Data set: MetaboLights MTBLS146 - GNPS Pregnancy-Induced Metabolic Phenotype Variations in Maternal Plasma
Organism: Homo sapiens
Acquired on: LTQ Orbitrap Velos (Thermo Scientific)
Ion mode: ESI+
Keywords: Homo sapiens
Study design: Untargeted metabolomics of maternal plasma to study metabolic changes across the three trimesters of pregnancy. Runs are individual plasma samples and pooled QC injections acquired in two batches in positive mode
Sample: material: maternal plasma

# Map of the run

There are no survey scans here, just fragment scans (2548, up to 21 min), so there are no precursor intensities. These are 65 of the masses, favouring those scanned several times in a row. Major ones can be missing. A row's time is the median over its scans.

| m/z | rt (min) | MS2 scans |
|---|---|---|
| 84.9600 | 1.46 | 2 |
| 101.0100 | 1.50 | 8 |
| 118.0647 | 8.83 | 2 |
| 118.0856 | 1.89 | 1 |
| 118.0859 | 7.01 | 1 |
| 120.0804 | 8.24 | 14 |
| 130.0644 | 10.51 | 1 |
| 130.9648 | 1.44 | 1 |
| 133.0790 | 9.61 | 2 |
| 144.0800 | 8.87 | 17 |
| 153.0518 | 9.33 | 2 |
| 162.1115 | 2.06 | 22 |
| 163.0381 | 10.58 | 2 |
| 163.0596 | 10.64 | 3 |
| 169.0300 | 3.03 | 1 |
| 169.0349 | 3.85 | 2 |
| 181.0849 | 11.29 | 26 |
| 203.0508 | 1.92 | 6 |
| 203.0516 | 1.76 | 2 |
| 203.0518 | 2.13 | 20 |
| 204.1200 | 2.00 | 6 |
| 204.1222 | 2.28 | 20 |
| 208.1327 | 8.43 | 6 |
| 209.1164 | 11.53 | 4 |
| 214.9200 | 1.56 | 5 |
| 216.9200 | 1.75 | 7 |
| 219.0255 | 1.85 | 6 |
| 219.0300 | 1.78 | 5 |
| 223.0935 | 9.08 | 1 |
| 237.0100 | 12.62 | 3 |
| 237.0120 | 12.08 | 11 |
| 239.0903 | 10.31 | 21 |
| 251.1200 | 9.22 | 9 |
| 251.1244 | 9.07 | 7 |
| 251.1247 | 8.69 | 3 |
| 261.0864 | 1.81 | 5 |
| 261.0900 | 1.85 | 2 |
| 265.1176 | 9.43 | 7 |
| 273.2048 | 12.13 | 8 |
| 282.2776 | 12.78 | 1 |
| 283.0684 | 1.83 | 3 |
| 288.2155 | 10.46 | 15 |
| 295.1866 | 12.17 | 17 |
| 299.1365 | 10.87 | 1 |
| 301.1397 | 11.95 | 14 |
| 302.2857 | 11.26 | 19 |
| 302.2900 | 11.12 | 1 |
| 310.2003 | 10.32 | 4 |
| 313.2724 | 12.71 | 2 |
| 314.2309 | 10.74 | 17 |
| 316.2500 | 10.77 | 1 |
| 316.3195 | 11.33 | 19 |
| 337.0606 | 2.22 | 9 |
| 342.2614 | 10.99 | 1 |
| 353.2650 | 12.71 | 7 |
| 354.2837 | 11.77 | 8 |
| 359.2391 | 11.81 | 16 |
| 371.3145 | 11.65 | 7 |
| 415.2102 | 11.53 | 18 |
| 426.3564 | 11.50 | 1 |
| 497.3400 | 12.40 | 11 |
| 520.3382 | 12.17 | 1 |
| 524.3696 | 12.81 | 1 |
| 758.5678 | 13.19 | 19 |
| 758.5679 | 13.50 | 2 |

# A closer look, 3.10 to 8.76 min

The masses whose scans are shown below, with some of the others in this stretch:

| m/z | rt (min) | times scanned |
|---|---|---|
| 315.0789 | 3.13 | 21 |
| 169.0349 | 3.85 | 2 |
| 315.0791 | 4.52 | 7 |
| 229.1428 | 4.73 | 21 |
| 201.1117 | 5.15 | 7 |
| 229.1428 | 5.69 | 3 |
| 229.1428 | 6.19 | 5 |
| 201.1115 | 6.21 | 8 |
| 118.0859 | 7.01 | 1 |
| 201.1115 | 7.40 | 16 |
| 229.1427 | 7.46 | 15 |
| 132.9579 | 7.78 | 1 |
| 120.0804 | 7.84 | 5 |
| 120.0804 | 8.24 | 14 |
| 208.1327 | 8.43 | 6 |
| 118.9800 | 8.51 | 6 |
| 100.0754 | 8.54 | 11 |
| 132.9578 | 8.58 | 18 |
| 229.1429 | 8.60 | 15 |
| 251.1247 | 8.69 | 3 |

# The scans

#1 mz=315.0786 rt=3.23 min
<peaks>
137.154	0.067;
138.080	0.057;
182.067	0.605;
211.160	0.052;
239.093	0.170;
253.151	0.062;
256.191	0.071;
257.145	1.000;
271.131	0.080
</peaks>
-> Ion formula C10H16N2NaO8+; adduct and structure open. A better scan would help confirm this. Some main peaks are unassigned, so the spectrum may be mixed.

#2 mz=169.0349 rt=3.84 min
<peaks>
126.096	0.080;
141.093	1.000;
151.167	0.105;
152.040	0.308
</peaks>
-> Best ion formula, uncertain: C5H5N4O3+. A better scan would help confirm this. Some main peaks are unassigned, so the spectrum may be mixed.

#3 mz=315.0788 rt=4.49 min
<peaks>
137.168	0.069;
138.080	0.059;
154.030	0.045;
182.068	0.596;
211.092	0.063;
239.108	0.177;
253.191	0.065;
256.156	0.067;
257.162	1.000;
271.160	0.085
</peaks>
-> Best ion formula, uncertain: C10H16N2NaO8+. A better scan would help confirm this. Some main peaks are unassigned, so the spectrum may be mixed.

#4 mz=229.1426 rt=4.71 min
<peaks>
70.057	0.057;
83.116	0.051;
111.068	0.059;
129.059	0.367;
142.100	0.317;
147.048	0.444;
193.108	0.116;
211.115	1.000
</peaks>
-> Best ion formula, uncertain: C12H21O4+. A better scan would help confirm this. Some main peaks are unassigned, so the spectrum may be mixed.

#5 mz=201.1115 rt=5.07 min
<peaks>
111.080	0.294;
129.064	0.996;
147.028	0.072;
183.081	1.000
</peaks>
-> Best ion formula, uncertain: C10H17O4+. A better scan would help confirm this. Some main peaks are unassigned, so the spectrum may be mixed.

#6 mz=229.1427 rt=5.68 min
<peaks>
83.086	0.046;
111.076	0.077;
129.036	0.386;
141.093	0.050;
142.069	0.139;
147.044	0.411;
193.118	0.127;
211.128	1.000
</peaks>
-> Best ion formula, uncertain: C12H21O4+. A better scan would help confirm this.

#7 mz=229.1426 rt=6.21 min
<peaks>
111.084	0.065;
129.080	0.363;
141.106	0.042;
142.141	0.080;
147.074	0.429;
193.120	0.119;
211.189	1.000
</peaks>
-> Ion formula C12H21O4+; adduct and structure open. A better scan would help confirm this. Some main peaks are unassigned, so the spectrum may be mixed.

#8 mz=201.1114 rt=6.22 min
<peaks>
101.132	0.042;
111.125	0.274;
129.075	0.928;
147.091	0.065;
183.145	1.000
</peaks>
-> Best ion formula, uncertain: C10H17O4+. A better scan would help confirm this. Some main peaks are unassigned, so the spectrum may be mixed.

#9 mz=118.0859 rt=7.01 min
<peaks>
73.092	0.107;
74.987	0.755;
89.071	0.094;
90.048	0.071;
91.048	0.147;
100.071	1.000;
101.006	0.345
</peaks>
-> Best ion formula, uncertain: C5H12NO2+. Some main peaks are unassigned, so the spectrum may be mixed.

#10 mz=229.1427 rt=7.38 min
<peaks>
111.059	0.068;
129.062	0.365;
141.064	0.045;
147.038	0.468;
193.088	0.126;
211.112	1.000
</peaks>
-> Best ion formula, uncertain: C12H21O4+. A better scan would help confirm this. Some main peaks are unassigned, so the spectrum may be mixed.

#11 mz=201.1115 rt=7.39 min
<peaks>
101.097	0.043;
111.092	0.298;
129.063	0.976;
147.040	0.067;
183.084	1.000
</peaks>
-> Best ion formula, uncertain: C10H17O4+. A better scan would help confirm this. Some main peaks are unassigned, so the spectrum may be mixed.

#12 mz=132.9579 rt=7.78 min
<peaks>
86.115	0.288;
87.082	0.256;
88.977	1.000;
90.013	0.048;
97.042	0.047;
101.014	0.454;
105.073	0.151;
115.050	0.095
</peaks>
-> Likely inorganic or metal-containing ion. A better scan would help confirm this. Confidence 0.66.

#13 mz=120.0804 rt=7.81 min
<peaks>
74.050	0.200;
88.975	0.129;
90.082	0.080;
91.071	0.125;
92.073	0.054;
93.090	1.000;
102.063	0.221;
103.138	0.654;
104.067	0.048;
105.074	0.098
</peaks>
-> Best ion formula, uncertain: C8H10N+. A better scan would help confirm this. Some main peaks are unassigned, so the spectrum may be mixed.

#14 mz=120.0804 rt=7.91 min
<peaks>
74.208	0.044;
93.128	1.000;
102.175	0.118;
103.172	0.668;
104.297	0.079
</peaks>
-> Best ion formula, uncertain: C8H10N+. A better scan would help confirm this. Some main peaks are unassigned, so the spectrum may be mixed.

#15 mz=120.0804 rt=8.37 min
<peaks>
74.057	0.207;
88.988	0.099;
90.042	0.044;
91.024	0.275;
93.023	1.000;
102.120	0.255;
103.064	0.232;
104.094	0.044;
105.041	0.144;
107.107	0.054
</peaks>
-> Best ion formula, uncertain: C8H10N+. A better scan would help confirm this. Some main peaks are unassigned, so the spectrum may be mixed.

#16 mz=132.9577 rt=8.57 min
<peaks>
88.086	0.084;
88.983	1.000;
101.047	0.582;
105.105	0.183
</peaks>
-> Likely inorganic or metal-containing ion. A better scan would help confirm this. Confidence 0.76.

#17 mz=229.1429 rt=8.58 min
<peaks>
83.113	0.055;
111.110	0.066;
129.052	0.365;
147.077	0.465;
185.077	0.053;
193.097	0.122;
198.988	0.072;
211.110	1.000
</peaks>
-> Best ion formula, uncertain: C12H21O4+. A better scan would help confirm this. Some main peaks are unassigned, so the spectrum may be mixed.

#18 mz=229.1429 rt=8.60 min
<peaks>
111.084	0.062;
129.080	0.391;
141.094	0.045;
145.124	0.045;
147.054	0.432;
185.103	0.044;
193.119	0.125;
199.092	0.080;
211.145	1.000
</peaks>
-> Best ion formula, uncertain: C12H21O4+. A better scan would help confirm this. Some main peaks are unassigned, so the spectrum may be mixed.

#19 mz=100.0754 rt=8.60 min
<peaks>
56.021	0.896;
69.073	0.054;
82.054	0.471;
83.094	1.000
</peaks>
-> Best ion formula, uncertain: C5H10NO+. Some main peaks are unassigned, so the spectrum may be mixed.

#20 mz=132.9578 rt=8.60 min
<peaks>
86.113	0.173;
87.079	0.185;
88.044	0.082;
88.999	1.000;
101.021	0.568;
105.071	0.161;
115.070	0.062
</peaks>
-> Likely inorganic or metal-containing ion. A better scan would help confirm this. Confidence 0.69.

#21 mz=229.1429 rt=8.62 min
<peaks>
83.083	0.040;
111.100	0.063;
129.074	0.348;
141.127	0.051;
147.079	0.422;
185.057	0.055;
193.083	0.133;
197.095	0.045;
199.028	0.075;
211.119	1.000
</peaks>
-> Best ion formula, uncertain: C12H21O4+. A better scan would help confirm this. Some main peaks are unassigned, so the spectrum may be mixed.

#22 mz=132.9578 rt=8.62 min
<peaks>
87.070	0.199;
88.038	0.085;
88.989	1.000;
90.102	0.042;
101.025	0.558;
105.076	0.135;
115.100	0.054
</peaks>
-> Likely inorganic or metal-containing ion. A better scan would help confirm this. Confidence 0.62.

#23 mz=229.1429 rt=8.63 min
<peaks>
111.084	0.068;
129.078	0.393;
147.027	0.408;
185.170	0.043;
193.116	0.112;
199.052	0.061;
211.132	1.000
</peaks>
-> Best ion formula, uncertain: C12H21O4+. A better scan would help confirm this. Confidence 0.82.
Annotated peaks:
  211.132: C12H19O3+ (loss of H2O)

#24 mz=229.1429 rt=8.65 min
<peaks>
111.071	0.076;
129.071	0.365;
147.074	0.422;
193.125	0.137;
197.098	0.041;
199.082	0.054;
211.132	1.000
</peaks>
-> Best ion formula, uncertain: C12H21O4+. A better scan would help confirm this. Confidence 0.84.
Annotated peaks:
  129.071: C10H9+
  211.132: C12H19O3+ (loss of H2O)

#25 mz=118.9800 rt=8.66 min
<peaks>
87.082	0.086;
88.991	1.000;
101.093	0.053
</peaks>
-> Likely inorganic or metal-containing ion. A better scan would help confirm this. Confidence 0.78.

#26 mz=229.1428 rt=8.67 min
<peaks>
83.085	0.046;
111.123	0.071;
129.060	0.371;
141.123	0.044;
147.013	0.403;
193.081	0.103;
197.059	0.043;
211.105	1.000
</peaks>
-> Best ion formula, uncertain: C12H21O4+. A better scan would help confirm this. Some main peaks are unassigned, so the spectrum may be mixed.

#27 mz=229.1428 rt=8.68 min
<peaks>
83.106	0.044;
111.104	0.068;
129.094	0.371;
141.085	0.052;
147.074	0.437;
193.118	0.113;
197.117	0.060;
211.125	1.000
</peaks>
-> Best ion formula, uncertain: C12H21O4+. A better scan would help confirm this. Some main peaks are unassigned, so the spectrum may be mixed.

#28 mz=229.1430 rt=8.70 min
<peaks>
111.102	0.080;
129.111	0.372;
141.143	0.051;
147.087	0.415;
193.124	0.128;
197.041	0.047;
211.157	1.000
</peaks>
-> Ion formula C12H21O4+; adduct and structure open. A better scan would help confirm this. Some main peaks are unassigned, so the spectrum may be mixed.

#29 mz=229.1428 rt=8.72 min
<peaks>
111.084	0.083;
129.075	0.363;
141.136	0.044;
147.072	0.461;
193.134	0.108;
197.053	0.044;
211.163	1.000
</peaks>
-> Best ion formula, uncertain: C12H21O4+. A better scan would help confirm this. Some main peaks are unassigned, so the spectrum may be mixed.

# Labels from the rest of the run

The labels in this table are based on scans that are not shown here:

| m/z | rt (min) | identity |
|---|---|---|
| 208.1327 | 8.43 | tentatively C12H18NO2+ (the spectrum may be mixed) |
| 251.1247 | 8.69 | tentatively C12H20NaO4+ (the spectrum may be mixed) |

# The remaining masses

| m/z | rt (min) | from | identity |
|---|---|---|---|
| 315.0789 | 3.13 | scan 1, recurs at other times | probably C10H16N2NaO8+ (the spectrum may be mixed) (perhaps background, or a peak's tail) |
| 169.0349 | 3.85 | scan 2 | tentatively C5H5N4O3+ (the spectrum may be mixed) |
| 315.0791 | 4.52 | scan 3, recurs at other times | tentatively C10H16N2NaO8+ (the spectrum may be mixed) (perhaps background, or a peak's tail) |
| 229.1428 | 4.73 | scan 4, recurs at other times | tentatively C12H21O4+ (the spectrum may be mixed) (perhaps background, or a peak's tail) |
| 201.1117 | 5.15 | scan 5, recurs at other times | tentatively C10H17O4+ (the spectrum may be mixed) (perhaps background, or a peak's tail) |
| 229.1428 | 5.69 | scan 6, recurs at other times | tentatively C12H21O4+ (perhaps background, or a peak's tail) |
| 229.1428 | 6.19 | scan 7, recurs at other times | probably C12H21O4+ (the spectrum may be mixed) (perhaps background, or a peak's tail) |
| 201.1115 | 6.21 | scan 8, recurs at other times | tentatively C10H17O4+ (the spectrum may be mixed) (perhaps background, or a peak's tail) |
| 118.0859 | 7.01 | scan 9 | tentatively C5H12NO2+ (the spectrum may be mixed) |
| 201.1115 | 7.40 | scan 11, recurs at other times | tentatively C10H17O4+ (the spectrum may be mixed) (perhaps background, or a peak's tail) |
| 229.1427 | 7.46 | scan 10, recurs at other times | tentatively C12H21O4+ (the spectrum may be mixed) (perhaps background, or a peak's tail) |
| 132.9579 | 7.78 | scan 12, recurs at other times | probably an inorganic or metal-containing ion (perhaps background, or a peak's tail) |
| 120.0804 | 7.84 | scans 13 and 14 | tentatively C8H10N+ (the spectrum may be mixed) |
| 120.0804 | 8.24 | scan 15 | tentatively C8H10N+ (the spectrum may be mixed) |
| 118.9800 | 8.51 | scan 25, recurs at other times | probably an inorganic or metal-containing ion (perhaps background, or a peak's tail) |
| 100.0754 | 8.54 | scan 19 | tentatively C5H10NO+ (the spectrum may be mixed) |
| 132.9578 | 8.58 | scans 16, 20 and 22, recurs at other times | probably an inorganic or metal-containing ion (perhaps background, or a peak's tail) |
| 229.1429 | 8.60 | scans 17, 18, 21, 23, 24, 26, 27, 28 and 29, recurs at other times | tentatively C12H21O4+ (the spectrum may be mixed) (perhaps background, or a peak's tail) |